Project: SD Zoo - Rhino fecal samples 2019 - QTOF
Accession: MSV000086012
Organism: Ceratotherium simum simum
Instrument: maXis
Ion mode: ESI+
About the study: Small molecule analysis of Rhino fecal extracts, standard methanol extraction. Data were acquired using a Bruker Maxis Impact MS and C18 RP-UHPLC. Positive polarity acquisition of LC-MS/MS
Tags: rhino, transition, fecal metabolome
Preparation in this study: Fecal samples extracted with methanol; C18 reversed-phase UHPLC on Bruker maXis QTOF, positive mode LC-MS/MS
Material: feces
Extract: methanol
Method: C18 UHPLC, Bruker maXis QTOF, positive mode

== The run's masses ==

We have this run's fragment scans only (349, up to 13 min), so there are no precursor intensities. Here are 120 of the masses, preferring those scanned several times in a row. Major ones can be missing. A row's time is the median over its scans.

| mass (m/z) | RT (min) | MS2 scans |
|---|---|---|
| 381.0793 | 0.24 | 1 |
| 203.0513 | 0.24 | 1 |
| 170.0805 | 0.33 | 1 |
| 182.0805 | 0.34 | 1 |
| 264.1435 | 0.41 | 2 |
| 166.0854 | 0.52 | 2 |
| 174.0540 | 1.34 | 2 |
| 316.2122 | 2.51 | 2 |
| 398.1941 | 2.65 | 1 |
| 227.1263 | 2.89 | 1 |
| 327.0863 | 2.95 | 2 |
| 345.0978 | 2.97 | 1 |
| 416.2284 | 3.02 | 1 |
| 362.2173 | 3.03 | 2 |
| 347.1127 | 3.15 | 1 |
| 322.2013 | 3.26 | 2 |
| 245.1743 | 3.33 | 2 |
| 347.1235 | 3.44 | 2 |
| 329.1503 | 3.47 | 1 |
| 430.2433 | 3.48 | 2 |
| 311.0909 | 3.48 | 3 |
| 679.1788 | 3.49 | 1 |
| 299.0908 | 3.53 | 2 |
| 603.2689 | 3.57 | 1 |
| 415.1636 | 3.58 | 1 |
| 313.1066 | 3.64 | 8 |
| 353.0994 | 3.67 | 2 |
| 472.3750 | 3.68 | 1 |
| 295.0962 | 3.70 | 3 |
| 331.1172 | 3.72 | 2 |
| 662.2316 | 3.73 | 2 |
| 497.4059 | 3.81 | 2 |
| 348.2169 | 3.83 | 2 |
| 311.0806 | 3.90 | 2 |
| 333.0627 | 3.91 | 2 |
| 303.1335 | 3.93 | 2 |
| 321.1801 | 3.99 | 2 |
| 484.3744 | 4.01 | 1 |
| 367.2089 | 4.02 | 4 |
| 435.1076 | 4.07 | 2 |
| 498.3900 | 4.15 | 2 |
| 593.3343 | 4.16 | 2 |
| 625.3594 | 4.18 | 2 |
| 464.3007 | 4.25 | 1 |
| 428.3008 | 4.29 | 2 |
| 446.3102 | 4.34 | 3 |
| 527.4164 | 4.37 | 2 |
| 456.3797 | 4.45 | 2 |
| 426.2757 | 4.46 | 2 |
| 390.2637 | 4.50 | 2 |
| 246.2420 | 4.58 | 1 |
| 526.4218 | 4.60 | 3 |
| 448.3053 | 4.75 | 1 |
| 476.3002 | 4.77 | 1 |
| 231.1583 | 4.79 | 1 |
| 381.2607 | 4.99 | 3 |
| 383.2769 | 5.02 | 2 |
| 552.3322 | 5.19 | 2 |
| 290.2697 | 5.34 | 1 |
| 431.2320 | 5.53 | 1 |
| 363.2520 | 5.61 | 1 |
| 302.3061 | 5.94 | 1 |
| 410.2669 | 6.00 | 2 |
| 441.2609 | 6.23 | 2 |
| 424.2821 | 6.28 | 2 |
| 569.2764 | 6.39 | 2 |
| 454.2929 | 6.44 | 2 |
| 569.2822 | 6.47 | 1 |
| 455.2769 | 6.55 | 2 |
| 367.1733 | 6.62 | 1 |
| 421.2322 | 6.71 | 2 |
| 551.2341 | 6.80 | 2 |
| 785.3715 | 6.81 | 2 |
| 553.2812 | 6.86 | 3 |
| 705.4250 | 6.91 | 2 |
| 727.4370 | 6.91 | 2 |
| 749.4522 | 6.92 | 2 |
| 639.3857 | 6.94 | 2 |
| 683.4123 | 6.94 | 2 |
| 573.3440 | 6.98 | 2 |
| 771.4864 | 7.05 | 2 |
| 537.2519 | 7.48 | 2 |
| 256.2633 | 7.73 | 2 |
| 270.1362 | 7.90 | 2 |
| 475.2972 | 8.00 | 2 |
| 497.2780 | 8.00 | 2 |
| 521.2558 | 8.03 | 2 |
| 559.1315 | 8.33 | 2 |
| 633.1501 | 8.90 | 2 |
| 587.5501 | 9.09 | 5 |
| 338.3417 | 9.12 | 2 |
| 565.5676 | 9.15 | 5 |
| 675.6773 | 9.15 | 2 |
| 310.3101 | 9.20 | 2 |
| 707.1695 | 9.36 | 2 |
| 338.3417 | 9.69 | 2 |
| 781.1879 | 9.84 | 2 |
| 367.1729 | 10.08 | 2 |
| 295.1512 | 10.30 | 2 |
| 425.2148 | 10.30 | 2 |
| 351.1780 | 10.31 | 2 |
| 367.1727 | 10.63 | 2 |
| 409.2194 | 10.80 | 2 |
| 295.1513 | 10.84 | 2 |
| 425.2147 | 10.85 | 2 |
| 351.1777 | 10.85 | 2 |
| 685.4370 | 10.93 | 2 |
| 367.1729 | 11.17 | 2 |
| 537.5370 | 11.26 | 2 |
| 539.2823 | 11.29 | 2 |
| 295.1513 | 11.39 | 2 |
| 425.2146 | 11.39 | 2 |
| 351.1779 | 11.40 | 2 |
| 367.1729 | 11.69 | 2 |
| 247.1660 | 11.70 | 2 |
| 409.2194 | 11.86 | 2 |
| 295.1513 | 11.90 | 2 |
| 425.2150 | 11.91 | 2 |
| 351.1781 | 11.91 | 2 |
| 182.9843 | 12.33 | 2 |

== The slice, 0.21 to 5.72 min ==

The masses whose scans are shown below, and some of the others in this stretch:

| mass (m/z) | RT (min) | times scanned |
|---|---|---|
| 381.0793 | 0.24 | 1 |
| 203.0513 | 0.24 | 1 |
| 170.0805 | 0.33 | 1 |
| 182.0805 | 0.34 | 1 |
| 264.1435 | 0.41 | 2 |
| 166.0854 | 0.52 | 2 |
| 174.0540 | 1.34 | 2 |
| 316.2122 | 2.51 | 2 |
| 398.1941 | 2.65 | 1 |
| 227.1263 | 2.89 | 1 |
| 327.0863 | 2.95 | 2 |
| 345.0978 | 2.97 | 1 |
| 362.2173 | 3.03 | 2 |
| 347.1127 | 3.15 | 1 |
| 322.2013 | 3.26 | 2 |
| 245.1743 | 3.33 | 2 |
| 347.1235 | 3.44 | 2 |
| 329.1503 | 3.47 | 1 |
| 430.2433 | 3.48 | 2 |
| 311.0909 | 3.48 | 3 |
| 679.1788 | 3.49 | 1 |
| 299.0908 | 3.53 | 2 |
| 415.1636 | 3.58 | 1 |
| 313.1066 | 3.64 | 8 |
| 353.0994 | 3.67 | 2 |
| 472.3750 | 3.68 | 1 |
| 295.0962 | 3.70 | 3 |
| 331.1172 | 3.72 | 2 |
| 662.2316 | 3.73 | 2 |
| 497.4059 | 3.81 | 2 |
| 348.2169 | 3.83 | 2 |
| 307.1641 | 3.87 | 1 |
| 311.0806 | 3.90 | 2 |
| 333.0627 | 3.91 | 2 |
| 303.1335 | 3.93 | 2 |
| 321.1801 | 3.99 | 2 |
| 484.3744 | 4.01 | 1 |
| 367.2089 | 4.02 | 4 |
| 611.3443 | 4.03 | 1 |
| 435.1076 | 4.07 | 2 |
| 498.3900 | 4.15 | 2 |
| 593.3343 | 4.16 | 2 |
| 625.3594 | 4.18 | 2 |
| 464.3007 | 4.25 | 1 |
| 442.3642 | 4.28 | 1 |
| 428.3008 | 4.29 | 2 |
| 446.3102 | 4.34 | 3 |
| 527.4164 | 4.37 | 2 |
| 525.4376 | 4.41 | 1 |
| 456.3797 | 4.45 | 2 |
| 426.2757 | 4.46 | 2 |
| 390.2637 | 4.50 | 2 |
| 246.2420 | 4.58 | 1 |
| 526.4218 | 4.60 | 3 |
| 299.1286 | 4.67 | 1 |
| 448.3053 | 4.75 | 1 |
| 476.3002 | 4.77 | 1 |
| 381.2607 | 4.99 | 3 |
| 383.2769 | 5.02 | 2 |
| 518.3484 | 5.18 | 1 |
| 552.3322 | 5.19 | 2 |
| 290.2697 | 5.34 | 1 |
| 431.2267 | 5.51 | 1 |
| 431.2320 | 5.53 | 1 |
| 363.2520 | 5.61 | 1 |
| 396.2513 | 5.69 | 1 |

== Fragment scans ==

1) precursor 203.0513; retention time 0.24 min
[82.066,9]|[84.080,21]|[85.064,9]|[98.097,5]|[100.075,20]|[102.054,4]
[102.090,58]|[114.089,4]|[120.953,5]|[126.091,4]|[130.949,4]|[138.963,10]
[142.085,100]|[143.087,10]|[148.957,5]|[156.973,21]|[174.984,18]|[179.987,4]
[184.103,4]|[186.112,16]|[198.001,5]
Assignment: Likely inorganic or metal-containing ion. A better scan would help confirm this. Estimated probability 0.78.

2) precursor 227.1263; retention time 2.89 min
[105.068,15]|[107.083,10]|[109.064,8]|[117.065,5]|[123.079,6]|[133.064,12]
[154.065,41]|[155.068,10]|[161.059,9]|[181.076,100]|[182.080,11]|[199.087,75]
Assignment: Best ion formula, uncertain: C12H19O4+. A better scan would help confirm this. Much of the strong signal is not assigned to this ion.

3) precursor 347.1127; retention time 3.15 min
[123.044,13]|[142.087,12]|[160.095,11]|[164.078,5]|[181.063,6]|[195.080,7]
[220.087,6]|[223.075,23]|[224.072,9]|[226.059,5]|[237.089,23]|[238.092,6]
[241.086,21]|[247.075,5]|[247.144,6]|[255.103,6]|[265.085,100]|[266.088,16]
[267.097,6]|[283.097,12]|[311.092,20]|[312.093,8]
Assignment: Best ion formula, uncertain: C18H19O7+. Estimated probability 0.50.
Assigned peaks:
m/z 123.044 C7H7O2+
m/z 181.063 C13H9O+
m/z 195.080 C14H11O+
m/z 223.075 C15H11O2+
m/z 237.089 C16H13O2+
m/z 241.086 C15H13O3+
m/z 247.075 C17H11O2+
m/z 265.085 C17H13O3+
m/z 267.097 C17H15O3+
m/z 283.097 C17H15O4+
m/z 311.092 C18H15O5+

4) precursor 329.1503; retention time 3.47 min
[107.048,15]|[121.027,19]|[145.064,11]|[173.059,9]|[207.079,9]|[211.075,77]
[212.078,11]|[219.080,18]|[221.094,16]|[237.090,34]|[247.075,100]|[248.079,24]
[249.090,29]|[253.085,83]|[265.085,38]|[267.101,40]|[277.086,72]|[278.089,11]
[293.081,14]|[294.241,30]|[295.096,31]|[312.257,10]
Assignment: The ion is C16H22N2NaO4+. This ion alone may not settle the call.

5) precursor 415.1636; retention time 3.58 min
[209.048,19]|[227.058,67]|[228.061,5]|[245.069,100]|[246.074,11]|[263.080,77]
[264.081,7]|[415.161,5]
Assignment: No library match. Tentative formulas, best first: C25H23N2O4+ 0.08.

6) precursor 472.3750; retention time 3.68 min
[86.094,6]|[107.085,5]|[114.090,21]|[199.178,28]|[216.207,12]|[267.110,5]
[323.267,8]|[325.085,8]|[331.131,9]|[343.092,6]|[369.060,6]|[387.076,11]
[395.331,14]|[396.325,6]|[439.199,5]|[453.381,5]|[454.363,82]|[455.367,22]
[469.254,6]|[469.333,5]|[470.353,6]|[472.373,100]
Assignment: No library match. Tentative formulas, best first: C25H50N3O5+ 0.55. If right, neutral C25H49N3O5, [M+H]+. Assuming C25H50N3O5+: assigned product ions: 454.363 C25H48N3O4+, 199.178 C11H23N2O+, 114.090 C6H12NO+, 107.085 C8H11+. Neutral losses: H2O to 454.363.

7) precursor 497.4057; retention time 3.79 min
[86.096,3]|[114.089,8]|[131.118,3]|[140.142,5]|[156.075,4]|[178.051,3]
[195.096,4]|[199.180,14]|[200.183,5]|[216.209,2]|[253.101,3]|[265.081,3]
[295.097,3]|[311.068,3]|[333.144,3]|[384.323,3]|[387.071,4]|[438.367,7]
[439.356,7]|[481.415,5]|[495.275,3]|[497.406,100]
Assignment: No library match. Formula: undetermined. Small ions: 140.142 C9H18N+, 131.118 C6H15N2O+, 86.096 C5H12N+.

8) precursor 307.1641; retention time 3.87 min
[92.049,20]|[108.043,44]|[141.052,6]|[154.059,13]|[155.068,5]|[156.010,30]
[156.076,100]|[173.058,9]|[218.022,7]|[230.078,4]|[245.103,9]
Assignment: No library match. Tentative formulas, best first: C16H23N2O4+ 0.34.

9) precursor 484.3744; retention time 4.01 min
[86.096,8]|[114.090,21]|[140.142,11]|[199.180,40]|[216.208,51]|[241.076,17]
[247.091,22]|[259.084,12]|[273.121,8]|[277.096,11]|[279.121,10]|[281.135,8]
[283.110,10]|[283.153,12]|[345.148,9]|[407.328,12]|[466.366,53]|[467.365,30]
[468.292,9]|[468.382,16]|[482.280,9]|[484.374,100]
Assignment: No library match. Formula: undetermined. Small ions: 140.142 C9H18N+, 86.096 C5H12N+.

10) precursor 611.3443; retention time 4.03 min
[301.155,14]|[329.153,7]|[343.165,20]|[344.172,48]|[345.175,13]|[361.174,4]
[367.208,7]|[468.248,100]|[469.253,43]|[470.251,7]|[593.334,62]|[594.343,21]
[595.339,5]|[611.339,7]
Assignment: C33H47N4O7+; most likely C33H46N4O7 as [M+H]+. No structure assigned. Estimated probability 0.90. Class: Tetrapyrroles and derivatives. A better scan would help confirm this.
Assigned peaks:
m/z 329.153 C23H21O2+
m/z 344.172 C22H22N3O+
m/z 593.334 C33H45N4O6+
m/z 611.339 precursor

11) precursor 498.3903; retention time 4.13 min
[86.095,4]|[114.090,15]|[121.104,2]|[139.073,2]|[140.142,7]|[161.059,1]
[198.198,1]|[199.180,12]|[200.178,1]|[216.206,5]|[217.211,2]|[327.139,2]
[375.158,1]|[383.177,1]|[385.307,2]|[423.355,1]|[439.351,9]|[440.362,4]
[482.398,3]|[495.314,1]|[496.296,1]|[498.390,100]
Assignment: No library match. Formula: undetermined. Small ions: 140.142 C9H18N+, 86.095 C5H12N+.

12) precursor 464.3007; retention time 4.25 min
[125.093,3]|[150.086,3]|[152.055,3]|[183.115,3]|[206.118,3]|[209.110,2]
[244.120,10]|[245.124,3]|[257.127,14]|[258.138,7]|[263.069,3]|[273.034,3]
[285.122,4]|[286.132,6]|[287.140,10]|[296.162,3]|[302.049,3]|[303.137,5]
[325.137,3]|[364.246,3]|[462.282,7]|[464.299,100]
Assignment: Best ion formula, uncertain: C26H42NO6+. A better scan would help confirm this.

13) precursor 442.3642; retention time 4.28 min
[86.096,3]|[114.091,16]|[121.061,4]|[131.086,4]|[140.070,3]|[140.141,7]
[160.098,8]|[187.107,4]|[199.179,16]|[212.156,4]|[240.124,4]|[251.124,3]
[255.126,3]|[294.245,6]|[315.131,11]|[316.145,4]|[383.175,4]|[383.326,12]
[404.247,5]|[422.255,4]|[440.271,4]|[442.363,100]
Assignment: Best ion formula, uncertain: C24H48N3O4+. A better scan would help confirm this. Estimated probability 0.80.
Assigned peaks:
m/z 86.096 C5H12N+
m/z 114.091 C6H12NO+
m/z 121.061 C3H9N2O3+
m/z 131.086 C10H11+
m/z 140.070 C7H10NO2+
m/z 140.141 C9H18N+
m/z 187.107 C8H15N2O3+
m/z 199.179 C11H23N2O+
m/z 383.326 C22H43N2O3+
m/z 442.363 precursor

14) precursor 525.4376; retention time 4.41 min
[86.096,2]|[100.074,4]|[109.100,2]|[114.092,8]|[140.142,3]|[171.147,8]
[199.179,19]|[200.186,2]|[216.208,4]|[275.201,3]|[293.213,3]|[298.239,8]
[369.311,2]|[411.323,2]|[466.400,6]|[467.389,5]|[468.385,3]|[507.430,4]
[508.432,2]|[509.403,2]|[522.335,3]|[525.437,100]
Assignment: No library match. Tentative formulas, best first: C34H57N2O2+ 0.36. Small ions: 140.142 C9H18N+, 86.096 C5H12N+.

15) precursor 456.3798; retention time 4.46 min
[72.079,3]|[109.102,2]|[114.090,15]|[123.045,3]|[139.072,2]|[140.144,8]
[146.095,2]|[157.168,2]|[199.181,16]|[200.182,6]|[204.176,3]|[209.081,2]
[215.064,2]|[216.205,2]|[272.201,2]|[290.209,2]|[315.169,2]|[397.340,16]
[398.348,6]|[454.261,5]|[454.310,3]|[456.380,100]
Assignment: C25H50N3O4+; most likely C25H49N3O4 as [M+H]+. No structure assigned. A better scan would help confirm this. Estimated probability 0.75.
Assigned peaks:
m/z 72.079 C4H10N+
m/z 109.102 C8H13+
m/z 114.090 C6H12NO+
m/z 123.045 C7H7O2+
m/z 146.095 C10H12N+
m/z 157.168 C9H21N2+
m/z 199.181 C11H23N2O+
m/z 216.205 C11H26N3O+
m/z 397.340 C23H45N2O3+
m/z 456.380 precursor

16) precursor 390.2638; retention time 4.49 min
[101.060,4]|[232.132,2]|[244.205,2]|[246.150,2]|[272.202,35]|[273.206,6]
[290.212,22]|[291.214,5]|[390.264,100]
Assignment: C23H36NO4+; most likely C23H35NO4 as [M+H]+. No structure assigned. Estimated probability 0.80.
Assigned peaks:
m/z 101.060 C5H9O2+
m/z 232.132 C14H18NO2+
m/z 244.205 C17H26N+
m/z 272.202 C18H26NO+
m/z 290.212 C18H28NO2+
m/z 390.264 precursor

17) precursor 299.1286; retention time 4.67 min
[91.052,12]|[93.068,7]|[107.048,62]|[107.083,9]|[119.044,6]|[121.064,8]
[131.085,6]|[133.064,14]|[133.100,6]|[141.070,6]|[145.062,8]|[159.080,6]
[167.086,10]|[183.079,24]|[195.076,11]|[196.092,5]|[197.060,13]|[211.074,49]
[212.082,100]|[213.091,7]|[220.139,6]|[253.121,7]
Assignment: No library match. Tentative formulas, best first: C18H19O4+ 0.88. If right, neutral C18H18O4, [M+H]+. Assuming C18H19O4+: assigned product ions: 253.121 C17H17O2+, 213.091 C14H13O2+, 211.074 C14H11O2+, 197.060 C13H9O2+, 183.079 C13H11O+, 167.086 C13H11+, 159.080 C11H11O+, 141.070 C11H9+, 133.100 C10H13+, 133.064 C9H9O+, 131.085 C10H11+, 121.064 C8H9O+, 107.083 C8H11+, 107.048 C7H7O+, 93.068 C7H9+, 91.052 C7H7+.

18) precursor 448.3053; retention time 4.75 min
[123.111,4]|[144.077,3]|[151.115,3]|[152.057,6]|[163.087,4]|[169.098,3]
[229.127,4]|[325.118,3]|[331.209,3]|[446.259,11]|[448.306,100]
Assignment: Best ion formula, uncertain: C26H42NO5+. A better scan would help confirm this.

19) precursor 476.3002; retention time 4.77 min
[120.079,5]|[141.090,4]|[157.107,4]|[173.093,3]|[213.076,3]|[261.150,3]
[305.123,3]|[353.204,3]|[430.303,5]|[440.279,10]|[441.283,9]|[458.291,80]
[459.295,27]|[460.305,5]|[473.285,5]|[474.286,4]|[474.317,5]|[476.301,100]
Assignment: C27H42NO6+; most likely C27H41NO6 as [M+H]+. No structure assigned. Estimated probability 0.85.
Assigned peaks:
m/z 120.079 C8H10N+
m/z 141.090 C8H13O2+
m/z 173.093 C12H13O+
m/z 213.076 C10H13O5+
m/z 440.279 C27H38NO4+
m/z 458.291 C27H40NO5+
m/z 476.301 precursor

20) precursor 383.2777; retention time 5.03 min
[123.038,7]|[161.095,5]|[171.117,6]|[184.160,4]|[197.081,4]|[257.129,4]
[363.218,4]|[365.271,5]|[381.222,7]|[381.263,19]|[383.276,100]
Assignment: Best ion formula, uncertain: C22H39O5+. A better scan would help confirm this.

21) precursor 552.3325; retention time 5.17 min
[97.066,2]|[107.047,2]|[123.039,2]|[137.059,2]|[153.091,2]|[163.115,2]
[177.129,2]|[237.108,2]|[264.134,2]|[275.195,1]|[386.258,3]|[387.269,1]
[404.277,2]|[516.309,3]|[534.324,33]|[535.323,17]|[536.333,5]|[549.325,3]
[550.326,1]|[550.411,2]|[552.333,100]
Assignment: Best ion formula, uncertain: C33H46NO6+.

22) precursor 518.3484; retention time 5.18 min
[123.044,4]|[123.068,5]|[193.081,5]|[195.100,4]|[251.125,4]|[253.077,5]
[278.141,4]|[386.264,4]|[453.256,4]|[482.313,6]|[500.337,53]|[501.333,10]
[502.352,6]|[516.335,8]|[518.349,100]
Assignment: Best ion formula, uncertain: C30H48NO6+. A better scan would help confirm this. Estimated probability 0.83.
Assigned peaks:
m/z 123.044 C7H7O2+
m/z 195.100 C11H15O3+
m/z 251.125 C14H19O4+
m/z 386.264 C24H36NO3+
m/z 500.337 C30H46NO5+
m/z 518.349 precursor

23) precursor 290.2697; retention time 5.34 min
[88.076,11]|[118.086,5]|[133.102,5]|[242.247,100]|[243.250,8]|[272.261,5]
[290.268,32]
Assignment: C16H36NO3+; most likely C16H35NO3 as [M+H]+. No structure assigned. Estimated probability 0.81. Class: Organonitrogen compounds.
Candidates for C16H35NO3 [M+H]+, with the chance of each:
N,N-bis(2-hydroxyethyl)dodecan-1-amine oxide, CCCCCCCCCCCC[N+]([O-])(CCO)CCO (46%)
not listed (54%)
Assigned peaks:
m/z 88.076 C4H10NO+
m/z 118.086 C5H12NO2+
m/z 242.247 C15H32NO+
m/z 290.268 precursor

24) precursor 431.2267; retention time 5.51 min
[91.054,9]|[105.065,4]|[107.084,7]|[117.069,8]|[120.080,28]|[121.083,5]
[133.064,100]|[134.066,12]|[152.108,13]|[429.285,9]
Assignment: Best ion formula, uncertain: C27H31N2O3+. Estimated probability 0.61.
Candidates for C27H30N2O3 [M+H]+, with the chance of each:
Cc1cc(C)cc(C(=O)NC(Cc2ccccc2)C(=O)NC(CO)Cc2ccccc2)c1 (in silico) (11%)
not listed (89%)
Assigned peaks:
m/z 91.054 C7H7+
m/z 105.065 C3H9N2O2+
m/z 107.084 C8H11+
m/z 117.069 C9H9+
m/z 120.080 C8H10N+
m/z 133.064 C9H9O+
m/z 152.108 C9H14NO+

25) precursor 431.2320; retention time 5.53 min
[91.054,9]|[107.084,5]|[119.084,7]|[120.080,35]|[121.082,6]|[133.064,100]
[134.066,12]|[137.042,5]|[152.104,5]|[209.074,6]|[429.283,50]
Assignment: Best ion formula, uncertain: C27H31N2O3+. Estimated probability 0.61.
Candidates for C27H30N2O3 [M+H]+, with the chance of each:
Cc1cc(C)cc(C(=O)NC(Cc2ccccc2)C(=O)NC(CO)Cc2ccccc2)c1 (in silico) (11%)
not listed (89%)
Assigned peaks:
m/z 91.054 C7H7+
m/z 107.084 C8H11+
m/z 119.084 C9H11+
m/z 120.080 C8H10N+
m/z 133.064 C9H9O+
m/z 152.104 C9H14NO+

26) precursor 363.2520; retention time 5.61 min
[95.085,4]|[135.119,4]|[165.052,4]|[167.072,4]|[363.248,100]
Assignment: Best ion formula, uncertain: C22H35O4+. A better scan would help confirm this. Estimated probability 0.84.
Assigned peaks:
m/z 95.085 C7H11+
m/z 165.052 C9H9O3+
m/z 363.248 precursor

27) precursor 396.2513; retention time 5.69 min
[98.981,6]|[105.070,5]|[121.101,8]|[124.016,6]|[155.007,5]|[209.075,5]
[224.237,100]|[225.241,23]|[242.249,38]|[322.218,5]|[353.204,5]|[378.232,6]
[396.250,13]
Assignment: C18H39NO6P+; most likely C18H38NO6P as [M+H]+. No structure assigned. Estimated probability 0.79.
Assigned peaks:
m/z 105.070 C8H9+
m/z 121.101 C9H13+
m/z 224.237 C15H30N+
m/z 353.204 C16H34O6P+
m/z 396.250 precursor

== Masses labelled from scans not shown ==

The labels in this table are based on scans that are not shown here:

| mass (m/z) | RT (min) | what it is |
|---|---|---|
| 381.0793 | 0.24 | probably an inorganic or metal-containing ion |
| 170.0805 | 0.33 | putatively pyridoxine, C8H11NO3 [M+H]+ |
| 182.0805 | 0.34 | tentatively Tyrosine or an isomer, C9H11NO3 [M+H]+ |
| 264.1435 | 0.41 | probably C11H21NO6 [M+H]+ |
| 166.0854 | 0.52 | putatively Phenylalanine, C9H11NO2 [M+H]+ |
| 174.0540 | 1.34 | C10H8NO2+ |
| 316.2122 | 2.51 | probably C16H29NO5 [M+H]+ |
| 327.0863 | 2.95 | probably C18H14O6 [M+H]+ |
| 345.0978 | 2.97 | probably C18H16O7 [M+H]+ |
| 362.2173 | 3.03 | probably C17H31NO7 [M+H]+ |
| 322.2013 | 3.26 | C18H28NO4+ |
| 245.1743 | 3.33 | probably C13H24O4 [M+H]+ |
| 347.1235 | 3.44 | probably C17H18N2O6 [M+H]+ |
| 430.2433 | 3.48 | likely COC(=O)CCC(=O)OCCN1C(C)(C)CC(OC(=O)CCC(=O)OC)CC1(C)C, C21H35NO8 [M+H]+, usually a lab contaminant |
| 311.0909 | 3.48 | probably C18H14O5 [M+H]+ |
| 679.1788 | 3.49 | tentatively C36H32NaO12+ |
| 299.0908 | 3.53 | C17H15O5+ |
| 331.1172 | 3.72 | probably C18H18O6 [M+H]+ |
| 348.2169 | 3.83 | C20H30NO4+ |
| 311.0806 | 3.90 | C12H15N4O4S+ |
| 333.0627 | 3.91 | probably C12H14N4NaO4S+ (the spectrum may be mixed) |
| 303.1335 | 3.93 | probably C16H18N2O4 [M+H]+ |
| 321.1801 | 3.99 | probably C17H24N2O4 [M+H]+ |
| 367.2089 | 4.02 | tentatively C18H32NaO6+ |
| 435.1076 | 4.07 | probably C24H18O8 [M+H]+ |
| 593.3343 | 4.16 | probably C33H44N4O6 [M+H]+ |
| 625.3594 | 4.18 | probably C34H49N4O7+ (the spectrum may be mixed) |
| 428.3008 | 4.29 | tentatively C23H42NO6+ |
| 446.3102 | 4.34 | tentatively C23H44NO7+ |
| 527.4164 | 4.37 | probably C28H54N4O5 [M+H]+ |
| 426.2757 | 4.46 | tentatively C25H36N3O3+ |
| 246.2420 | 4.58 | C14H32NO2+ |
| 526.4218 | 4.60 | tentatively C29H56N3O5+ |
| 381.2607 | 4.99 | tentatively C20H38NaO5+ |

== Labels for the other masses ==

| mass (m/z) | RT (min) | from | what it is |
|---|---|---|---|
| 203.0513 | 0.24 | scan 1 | probably an inorganic or metal-containing ion |
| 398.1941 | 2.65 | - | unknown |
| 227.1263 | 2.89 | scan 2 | tentatively C12H19O4+ (the spectrum may be mixed) |
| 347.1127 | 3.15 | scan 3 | tentatively C18H19O7+ |
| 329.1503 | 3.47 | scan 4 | probably C16H22N2NaO4+ |
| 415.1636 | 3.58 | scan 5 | unknown |
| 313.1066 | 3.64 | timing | probably [M+H-H2O]+ of the molecule that gives 331.1172 (C18H18O6) |
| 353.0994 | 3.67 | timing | probably [M+Na]+ of the molecule that gives 331.1172 (C18H18O6) |
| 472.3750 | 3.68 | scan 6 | unknown |
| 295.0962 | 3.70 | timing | probably [M+H-2H2O]+ of the molecule that gives 331.1172 (C18H18O6) |
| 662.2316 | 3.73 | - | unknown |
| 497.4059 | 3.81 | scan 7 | unknown |
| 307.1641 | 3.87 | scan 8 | unknown |
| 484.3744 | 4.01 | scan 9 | unknown |
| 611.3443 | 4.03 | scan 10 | probably C33H46N4O7 [M+H]+ |
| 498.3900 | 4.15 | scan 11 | unknown |
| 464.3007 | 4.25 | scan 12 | tentatively C26H42NO6+ |
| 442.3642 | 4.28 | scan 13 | tentatively C24H48N3O4+ |
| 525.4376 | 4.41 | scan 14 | unknown |
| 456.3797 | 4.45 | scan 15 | probably C25H49N3O4 [M+H]+ |
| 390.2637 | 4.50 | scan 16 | probably C23H35NO4 [M+H]+ |
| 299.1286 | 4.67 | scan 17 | unknown |
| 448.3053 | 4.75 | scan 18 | tentatively C26H42NO5+ |
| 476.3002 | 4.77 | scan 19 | probably C27H41NO6 [M+H]+ |
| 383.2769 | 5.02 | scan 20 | tentatively C22H39O5+ |
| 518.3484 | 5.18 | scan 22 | tentatively C30H48NO6+ |
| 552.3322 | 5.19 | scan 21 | tentatively C33H46NO6+ |
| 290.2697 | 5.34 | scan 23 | probably C16H35NO3 [M+H]+ |
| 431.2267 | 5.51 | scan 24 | tentatively C27H31N2O3+ |
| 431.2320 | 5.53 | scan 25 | tentatively C27H31N2O3+ |
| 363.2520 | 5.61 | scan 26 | tentatively C22H35O4+ |
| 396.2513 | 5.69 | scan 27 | probably C18H38NO6P [M+H]+ |

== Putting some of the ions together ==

- At 3.72 min, 4 masses probably come from one molecule, C18H18O6: 331.1172 [M+H]+, 353.0994 [M+Na]+, 313.1066 [M+H-H2O]+ and 295.0962 [M+H-2H2O]+.